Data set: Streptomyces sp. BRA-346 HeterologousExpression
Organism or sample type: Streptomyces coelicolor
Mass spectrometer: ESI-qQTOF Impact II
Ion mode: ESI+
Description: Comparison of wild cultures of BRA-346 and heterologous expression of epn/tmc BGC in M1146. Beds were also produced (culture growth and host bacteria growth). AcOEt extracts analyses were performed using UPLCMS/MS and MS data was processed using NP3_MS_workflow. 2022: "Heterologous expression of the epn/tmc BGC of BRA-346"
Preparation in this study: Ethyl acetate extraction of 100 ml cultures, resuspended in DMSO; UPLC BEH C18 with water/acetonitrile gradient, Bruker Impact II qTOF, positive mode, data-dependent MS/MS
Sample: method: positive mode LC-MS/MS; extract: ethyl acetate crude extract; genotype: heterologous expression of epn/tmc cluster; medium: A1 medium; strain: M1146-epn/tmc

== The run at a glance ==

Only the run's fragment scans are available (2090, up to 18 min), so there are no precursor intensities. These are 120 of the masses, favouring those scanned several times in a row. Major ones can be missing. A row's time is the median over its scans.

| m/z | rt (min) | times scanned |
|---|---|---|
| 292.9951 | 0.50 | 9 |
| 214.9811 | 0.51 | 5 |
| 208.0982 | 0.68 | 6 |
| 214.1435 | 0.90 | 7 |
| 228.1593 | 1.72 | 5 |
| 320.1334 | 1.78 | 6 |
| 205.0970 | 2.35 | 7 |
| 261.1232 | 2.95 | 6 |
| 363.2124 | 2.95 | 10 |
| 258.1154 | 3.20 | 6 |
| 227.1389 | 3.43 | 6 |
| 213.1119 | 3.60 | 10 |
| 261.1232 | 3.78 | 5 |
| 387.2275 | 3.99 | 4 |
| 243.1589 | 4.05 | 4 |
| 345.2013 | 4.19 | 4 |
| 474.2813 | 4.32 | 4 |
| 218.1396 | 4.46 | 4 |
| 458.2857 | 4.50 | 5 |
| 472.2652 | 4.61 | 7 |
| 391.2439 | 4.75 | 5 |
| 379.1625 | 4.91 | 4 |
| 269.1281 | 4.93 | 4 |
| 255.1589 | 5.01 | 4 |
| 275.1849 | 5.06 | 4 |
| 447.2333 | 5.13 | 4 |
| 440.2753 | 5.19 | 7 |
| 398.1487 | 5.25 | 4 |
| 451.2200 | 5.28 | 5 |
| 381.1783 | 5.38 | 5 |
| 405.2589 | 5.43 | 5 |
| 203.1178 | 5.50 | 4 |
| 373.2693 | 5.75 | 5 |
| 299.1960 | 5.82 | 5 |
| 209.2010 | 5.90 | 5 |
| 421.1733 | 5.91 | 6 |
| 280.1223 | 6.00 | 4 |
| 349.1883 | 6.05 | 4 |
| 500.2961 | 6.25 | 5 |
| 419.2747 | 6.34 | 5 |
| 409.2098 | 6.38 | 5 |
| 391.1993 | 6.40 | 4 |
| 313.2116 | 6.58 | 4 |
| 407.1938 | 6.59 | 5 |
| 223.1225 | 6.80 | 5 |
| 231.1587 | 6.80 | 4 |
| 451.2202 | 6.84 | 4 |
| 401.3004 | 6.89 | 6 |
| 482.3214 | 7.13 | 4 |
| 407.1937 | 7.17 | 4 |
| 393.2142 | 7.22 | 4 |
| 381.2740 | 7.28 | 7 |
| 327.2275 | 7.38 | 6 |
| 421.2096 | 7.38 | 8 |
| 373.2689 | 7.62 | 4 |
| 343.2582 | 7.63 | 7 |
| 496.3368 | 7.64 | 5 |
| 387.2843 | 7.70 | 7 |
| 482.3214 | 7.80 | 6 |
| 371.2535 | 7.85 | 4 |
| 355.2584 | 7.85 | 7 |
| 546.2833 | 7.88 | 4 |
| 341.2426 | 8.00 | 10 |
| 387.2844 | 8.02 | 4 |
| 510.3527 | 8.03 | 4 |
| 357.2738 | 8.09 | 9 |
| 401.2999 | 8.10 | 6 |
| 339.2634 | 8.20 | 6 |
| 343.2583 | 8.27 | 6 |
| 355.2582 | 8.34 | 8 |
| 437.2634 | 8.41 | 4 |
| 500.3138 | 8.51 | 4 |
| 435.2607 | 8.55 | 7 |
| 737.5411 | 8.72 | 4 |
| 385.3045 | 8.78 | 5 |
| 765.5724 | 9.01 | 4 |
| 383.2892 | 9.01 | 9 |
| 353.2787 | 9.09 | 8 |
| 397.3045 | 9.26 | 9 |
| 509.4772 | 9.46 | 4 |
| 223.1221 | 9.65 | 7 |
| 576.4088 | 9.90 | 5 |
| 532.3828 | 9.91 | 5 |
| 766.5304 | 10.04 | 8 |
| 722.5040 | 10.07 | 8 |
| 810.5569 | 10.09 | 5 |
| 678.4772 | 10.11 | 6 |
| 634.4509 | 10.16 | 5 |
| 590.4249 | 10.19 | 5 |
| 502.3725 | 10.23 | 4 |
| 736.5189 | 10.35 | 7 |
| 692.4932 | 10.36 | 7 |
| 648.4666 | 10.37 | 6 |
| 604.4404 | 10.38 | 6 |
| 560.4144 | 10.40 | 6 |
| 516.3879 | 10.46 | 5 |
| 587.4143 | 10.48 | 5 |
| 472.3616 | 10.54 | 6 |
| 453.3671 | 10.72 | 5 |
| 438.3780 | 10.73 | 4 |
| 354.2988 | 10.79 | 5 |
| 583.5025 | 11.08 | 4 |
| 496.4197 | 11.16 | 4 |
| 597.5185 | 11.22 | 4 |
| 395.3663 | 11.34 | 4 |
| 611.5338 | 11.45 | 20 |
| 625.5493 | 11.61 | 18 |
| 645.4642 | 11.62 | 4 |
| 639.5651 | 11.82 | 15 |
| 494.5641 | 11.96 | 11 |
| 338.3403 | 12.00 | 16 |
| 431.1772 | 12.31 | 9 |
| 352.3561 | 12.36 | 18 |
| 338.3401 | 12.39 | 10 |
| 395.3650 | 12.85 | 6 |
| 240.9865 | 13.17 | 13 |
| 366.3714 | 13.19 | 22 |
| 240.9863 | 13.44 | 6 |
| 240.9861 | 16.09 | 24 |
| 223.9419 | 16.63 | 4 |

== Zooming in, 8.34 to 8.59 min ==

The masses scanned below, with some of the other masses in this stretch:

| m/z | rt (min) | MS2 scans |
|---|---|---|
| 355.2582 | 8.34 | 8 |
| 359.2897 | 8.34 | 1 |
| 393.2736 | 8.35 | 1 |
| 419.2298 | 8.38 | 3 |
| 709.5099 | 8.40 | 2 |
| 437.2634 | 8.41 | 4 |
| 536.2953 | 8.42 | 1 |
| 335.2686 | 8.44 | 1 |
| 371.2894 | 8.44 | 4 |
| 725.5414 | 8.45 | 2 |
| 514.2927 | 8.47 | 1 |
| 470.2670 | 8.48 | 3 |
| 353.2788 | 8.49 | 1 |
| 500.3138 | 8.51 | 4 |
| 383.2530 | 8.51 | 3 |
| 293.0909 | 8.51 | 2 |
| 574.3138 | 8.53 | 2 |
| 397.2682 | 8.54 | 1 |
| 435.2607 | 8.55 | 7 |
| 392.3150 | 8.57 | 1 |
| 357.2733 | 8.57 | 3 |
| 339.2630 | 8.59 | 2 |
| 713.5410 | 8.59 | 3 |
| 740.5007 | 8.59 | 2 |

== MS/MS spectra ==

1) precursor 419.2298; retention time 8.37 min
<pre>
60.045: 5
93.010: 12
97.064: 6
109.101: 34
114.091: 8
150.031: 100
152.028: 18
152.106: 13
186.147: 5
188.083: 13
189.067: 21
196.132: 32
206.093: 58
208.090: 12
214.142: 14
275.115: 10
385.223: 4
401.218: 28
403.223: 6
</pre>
Precursor loses H2O to 401.218. Small ions: 60.045 C2H6NO+. Formula: undetermined. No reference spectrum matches.

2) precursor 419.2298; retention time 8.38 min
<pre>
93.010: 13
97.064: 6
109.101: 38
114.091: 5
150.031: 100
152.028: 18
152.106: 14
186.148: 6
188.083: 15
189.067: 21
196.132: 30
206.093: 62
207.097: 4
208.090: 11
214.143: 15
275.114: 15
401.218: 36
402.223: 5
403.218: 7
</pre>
Precursor loses H2O to 401.218. Formula candidates: C21H31N4O5+ 0.12. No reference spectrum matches.

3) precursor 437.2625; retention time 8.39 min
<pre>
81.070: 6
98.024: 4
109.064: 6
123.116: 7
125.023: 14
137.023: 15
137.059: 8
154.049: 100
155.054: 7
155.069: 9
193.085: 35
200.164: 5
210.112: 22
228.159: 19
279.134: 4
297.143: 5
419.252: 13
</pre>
Ion formula probably C21H38N2NaO6+. Another ion of the same compound would help confirm this. Estimated probability 0.88.
Assigned peaks: 81.070 = C6H9+ | 98.024 = C4H4NO2+ | 109.064 = C7H9O+ | 123.116 = C9H15+ | 125.023 = C6H5O3+ | 137.023 = C7H5O3+ | 137.059 = C8H9O2+ | 154.049 = C7H8NO3+ | 155.069 = C8H11O3+ | 200.164 = C11H22NO2+ | 419.252 = C21H36N2NaO5+ loss of H2O

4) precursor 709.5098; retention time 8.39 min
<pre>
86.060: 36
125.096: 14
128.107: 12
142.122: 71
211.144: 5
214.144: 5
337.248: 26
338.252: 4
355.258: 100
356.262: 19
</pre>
Ion formula probably C38H69N4O8+. Estimated probability 0.69.
Assigned peaks: 86.060 = C4H8NO+ | 125.096 = C8H13O+ | 128.107 = C7H14NO+ | 142.122 = C8H16NO+ | 211.144 = C11H19N2O2+ | 214.144 = C11H20NO3+ | 337.248 = C19H33N2O3+ | 355.258 = C19H35N2O4+

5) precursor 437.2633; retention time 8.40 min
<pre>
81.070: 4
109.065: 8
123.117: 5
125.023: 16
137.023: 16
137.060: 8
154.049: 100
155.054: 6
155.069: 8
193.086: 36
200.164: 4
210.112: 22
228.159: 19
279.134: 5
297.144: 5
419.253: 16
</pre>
Ion formula probably C23H37N2O6+. Estimated probability 0.66.
Assigned peaks: 81.070 = C6H9+ | 109.065 = C7H9O+ | 123.117 = C9H15+ | 125.023 = C6H5O3+ | 137.023 = C7H5O3+ | 137.060 = C8H9O2+ | 154.049 = C7H8NO3+ | 155.069 = C8H11O3+ | 193.086 = C11H13O3+ | 200.164 = C11H22NO2+ | 210.112 = C11H16NO3+ | 228.159 = C12H22NO3+ | 279.134 = C14H19N2O4+ | 297.144 = C14H21N2O5+ | 419.253 = C23H35N2O5+ loss of H2O

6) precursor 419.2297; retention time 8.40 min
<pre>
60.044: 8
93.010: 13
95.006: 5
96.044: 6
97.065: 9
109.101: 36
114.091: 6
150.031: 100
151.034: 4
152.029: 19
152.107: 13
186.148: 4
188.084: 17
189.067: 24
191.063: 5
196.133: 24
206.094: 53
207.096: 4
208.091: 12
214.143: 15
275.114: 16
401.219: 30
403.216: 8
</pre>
Precursor loses H2O to 401.219. Small ions: 60.044 C2H6NO+. Formula candidates: C21H31N4O5+ 0.09. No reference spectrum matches.

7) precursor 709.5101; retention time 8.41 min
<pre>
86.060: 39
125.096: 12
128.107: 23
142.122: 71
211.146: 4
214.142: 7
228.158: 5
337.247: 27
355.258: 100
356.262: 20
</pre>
Ion formula probably C38H69N4O8+. Estimated probability 0.69.
Assigned peaks: 86.060 = C4H8NO+ | 125.096 = C8H13O+ | 128.107 = C7H14NO+ | 142.122 = C8H16NO+ | 211.146 = C16H19+ | 355.258 = C19H35N2O4+

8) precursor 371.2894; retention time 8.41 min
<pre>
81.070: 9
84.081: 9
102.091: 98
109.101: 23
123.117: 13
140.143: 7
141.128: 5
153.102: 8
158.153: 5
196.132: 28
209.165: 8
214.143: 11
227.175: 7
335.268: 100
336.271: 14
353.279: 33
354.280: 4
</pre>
The ion is C20H39N2O4+. Estimated probability 0.98. Class: Carboxylic acids and derivatives.
Assigned peaks: 81.070 = C6H9+ | 84.081 = C5H10N+ | 102.091 = C5H12NO+ | 109.101 = C8H13+ | 123.117 = C9H15+ | 140.143 = C9H18N+ | 141.128 = C9H17O+ | 153.102 = C8H13N2O+ | 158.153 = C9H20NO+ | 196.132 = C11H18NO2+ | 209.165 = C12H21N2O+ | 214.143 = C11H20NO3+ | 227.175 = C12H23N2O2+ | 335.268 = C20H35N2O2+ loss of 2 H2O | 353.279 = C20H37N2O3+ loss of H2O

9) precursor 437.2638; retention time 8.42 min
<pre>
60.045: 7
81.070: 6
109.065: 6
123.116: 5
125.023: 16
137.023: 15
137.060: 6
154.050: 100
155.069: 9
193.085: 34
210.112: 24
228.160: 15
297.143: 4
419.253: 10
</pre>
Ion formula probably C23H37N2O6+. Estimated probability 0.66.
Assigned peaks: 60.045 = C2H6NO+ | 81.070 = C6H9+ | 109.065 = C7H9O+ | 123.116 = C9H15+ | 125.023 = C6H5O3+ | 137.023 = C7H5O3+ | 137.060 = C8H9O2+ | 154.050 = C7H8NO3+ | 155.069 = C8H11O3+ | 193.085 = C11H13O3+ | 210.112 = C11H16NO3+ | 228.160 = C12H22NO3+ | 297.143 = C14H21N2O5+ | 419.253 = C23H35N2O5+ loss of H2O

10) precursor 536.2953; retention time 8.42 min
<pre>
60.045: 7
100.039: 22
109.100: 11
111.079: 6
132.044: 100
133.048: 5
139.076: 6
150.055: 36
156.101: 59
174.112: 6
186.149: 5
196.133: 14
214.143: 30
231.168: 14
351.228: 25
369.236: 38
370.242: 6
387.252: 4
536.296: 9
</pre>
Small ions: 100.039 C4H6NO2+, 60.045 C2H6NO+. Formula: undetermined. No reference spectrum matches.

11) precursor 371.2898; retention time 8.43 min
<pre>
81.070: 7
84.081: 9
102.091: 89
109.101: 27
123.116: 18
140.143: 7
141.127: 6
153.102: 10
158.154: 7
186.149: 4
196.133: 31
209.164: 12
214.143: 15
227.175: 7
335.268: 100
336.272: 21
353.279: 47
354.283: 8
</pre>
The ion is C20H39N2O4+. Estimated probability 0.98. Class: Carboxylic acids and derivatives.
Assigned peaks: 81.070 = C6H9+ | 84.081 = C5H10N+ | 102.091 = C5H12NO+ | 109.101 = C8H13+ | 123.116 = C9H15+ | 140.143 = C9H18N+ | 141.127 = C9H17O+ | 153.102 = C8H13N2O+ | 158.154 = C9H20NO+ | 186.149 = C10H20NO2+ | 196.133 = C11H18NO2+ | 209.164 = C12H21N2O+ | 214.143 = C11H20NO3+ | 227.175 = C12H23N2O2+ | 335.268 = C20H35N2O2+ loss of 2 H2O | 353.279 = C20H37N2O3+ loss of H2O

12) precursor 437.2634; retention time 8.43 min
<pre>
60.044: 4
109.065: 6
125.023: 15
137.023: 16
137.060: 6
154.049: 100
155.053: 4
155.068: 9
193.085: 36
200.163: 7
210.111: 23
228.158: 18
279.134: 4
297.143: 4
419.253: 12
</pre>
Ion formula probably C23H37N2O6+. Estimated probability 0.66.
Assigned peaks: 60.044 = C2H6NO+ | 109.065 = C7H9O+ | 125.023 = C6H5O3+ | 137.023 = C7H5O3+ | 137.060 = C8H9O2+ | 154.049 = C7H8NO3+ | 155.068 = C8H11O3+ | 193.085 = C11H13O3+ | 200.163 = C11H22NO2+ | 210.111 = C11H16NO3+ | 228.158 = C12H22NO3+ | 279.134 = C14H19N2O4+ | 297.143 = C14H21N2O5+ | 419.253 = C23H35N2O5+ loss of H2O

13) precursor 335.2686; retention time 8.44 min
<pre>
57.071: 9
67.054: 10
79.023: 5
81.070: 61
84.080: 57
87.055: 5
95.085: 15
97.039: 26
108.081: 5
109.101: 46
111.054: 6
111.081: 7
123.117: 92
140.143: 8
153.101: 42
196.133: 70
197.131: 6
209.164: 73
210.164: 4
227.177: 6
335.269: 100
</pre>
[M+H]+ of C20H34N2O2; best candidate, uncertain: CC1(C)CC(NC(=O)C23CCC(C)(C(=O)C2)C3(C)C)CC(C)(C)N1. Estimated probability 0.66.
Possible structures for C20H34N2O2 [M+H]+ (probability): 66% CC1(C)CC(NC(=O)C23CCC(C)(C(=O)C2)C3(C)C)CC(C)(C)N1 | 34% none of these
Assigned peaks: 57.071 = C4H9+ | 67.054 = C5H7+ | 81.070 = C6H9+ | 84.080 = C5H10N+ | 87.055 = C3H7N2O+ | 95.085 = C7H11+ | 97.039 = C4H5N2O+ | 108.081 = C7H10N+ | 109.101 = C8H13+ | 111.054 = C5H7N2O+ | 111.081 = C7H11O+ | 123.117 = C9H15+ | 140.143 = C9H18N+ | 153.101 = C8H13N2O+ | 196.133 = C11H18NO2+ | 209.164 = C12H21N2O+ | 227.177 = C12H23N2O2+ | 335.269 = precursor

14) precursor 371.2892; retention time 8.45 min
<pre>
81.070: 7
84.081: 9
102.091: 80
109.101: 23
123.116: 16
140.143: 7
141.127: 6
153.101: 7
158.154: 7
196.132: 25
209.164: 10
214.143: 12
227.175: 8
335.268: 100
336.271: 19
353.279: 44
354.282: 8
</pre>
The ion is C20H39N2O4+. Estimated probability 0.98. Class: Carboxylic acids and derivatives.
Assigned peaks: 81.070 = C6H9+ | 84.081 = C5H10N+ | 102.091 = C5H12NO+ | 109.101 = C8H13+ | 123.116 = C9H15+ | 140.143 = C9H18N+ | 141.127 = C9H17O+ | 153.101 = C8H13N2O+ | 158.154 = C9H20NO+ | 196.132 = C11H18NO2+ | 209.164 = C12H21N2O+ | 214.143 = C11H20NO3+ | 227.175 = C12H23N2O2+ | 335.268 = C20H35N2O2+ loss of 2 H2O | 353.279 = C20H37N2O3+ loss of H2O

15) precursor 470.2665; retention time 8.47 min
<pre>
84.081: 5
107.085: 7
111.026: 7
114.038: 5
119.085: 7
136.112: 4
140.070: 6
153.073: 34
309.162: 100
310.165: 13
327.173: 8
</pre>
Small ions: 84.081 C5H10N+. Formula candidates: C23H40N3O5S+ 0.11. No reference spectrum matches.

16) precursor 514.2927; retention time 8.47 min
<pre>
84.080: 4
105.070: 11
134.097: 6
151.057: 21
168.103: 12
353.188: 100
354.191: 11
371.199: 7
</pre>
Small ions: 134.097 C9H12N+, 105.070 C8H9+. Formula: undetermined. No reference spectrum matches.

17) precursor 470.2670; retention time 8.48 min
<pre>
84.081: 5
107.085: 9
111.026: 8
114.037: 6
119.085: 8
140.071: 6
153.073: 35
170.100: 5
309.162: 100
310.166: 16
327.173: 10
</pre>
Small ions: 84.081 C5H10N+. Formula candidates: C23H40N3O5S+ 0.09. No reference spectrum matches.

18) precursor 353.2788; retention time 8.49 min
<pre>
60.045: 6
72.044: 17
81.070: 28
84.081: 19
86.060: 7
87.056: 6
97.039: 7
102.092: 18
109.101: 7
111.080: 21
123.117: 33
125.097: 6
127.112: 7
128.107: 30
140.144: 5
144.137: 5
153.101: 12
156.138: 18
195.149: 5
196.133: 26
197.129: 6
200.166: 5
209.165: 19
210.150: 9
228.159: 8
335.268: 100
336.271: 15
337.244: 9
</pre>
The ion is C20H37N2O3+. Estimated probability 0.99.
Assigned peaks: 60.045 = C2H6NO+ | 72.044 = C3H6NO+ | 81.070 = C6H9+ | 84.081 = C5H10N+ | 86.060 = C4H8NO+ | 87.056 = C3H7N2O+ | 97.039 = C4H5N2O+ | 102.092 = C5H12NO+ | 109.101 = C8H13+ | 111.080 = C7H11O+ | 123.117 = C9H15+ | 125.097 = C8H13O+ | 127.112 = C8H15O+ | 128.107 = C7H14NO+ | 140.144 = C9H18N+ | 144.137 = C8H18NO+ | 153.101 = C8H13N2O+ | 156.138 = C9H18NO+ | 195.149 = C11H19N2O+ | 196.133 = C11H18NO2+ | 197.129 = C10H17N2O2+ | 200.166 = C11H22NO2+ | 209.165 = C12H21N2O+ | 210.150 = C12H20NO2+ | 228.159 = C12H22NO3+ | 335.268 = C20H35N2O2+ loss of H2O

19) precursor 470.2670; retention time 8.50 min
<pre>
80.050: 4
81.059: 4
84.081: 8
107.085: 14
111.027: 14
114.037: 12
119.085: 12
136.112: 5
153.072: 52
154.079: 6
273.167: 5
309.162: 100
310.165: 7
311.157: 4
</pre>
Small ions: 84.081 C5H10N+. Formula candidates: C23H40N3O5S+ 0.11. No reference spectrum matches.

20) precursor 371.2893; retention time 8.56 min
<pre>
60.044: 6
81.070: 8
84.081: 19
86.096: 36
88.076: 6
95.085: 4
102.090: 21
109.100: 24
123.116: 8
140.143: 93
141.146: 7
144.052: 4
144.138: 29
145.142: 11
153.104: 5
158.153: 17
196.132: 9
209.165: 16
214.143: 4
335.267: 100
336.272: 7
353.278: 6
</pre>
Likely formula C20H38N2O4 ([M+H]+, ion C20H39N2O4+). Estimated probability 0.82. Class: Carboxylic acids and derivatives.
Assigned peaks: 60.044 = C2H6NO+ | 81.070 = C6H9+ | 84.081 = C5H10N+ | 86.096 = C5H12N+ | 88.076 = C4H10NO+ | 95.085 = C7H11+ | 102.090 = C5H12NO+ | 109.100 = C8H13+ | 123.116 = C9H15+ | 140.143 = C9H18N+ | 144.138 = C8H18NO+ | 158.153 = C9H20NO+ | 196.132 = C11H18NO2+ | 209.165 = C12H21N2O+ | 214.143 = C11H20NO3+ | 335.267 = C20H35N2O2+ loss of 2 H2O | 353.278 = C20H37N2O3+ loss of H2O

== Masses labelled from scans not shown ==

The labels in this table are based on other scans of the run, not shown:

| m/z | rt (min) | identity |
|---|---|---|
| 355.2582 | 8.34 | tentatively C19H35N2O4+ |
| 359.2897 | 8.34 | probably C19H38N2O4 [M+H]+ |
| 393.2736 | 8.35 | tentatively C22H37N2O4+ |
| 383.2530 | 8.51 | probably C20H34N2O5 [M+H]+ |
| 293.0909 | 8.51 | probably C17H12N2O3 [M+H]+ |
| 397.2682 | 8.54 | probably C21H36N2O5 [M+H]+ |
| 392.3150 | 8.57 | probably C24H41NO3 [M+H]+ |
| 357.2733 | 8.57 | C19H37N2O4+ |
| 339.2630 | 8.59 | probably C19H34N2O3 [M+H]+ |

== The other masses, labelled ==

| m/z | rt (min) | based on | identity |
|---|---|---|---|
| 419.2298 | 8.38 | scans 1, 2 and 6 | not assigned |
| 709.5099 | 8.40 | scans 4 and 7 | tentatively C38H69N4O8+ |
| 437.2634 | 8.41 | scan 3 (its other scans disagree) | tentatively C21H38N2NaO6+ |
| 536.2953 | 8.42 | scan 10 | not assigned |
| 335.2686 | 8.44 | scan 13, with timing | tentatively CC1(C)CC(NC(=O)C23CCC(C)(C(=O)C2)C3(C)C)CC(C)(C)N1, C20H34N2O2 [M+H]+, though it may just be [M+H-2H2O]+ of the molecule that gives 371.2894 (C20H38N2O4) |
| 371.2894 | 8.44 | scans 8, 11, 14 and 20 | probably C20H38N2O4 [M+H]+ |
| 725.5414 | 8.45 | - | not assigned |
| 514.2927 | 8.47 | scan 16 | not assigned |
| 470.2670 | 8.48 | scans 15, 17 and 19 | not assigned |
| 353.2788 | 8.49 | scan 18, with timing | probably [M+H-H2O]+ of the molecule that gives 371.2894 (C20H38N2O4) |
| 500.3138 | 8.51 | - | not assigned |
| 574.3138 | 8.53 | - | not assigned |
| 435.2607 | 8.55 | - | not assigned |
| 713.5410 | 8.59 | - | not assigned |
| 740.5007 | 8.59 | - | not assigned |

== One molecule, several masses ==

- At 8.44 min, 2 masses probably come from one molecule, C20H38N2O4: 371.2894 [M+H]+ and 353.2788 [M+H-H2O]+.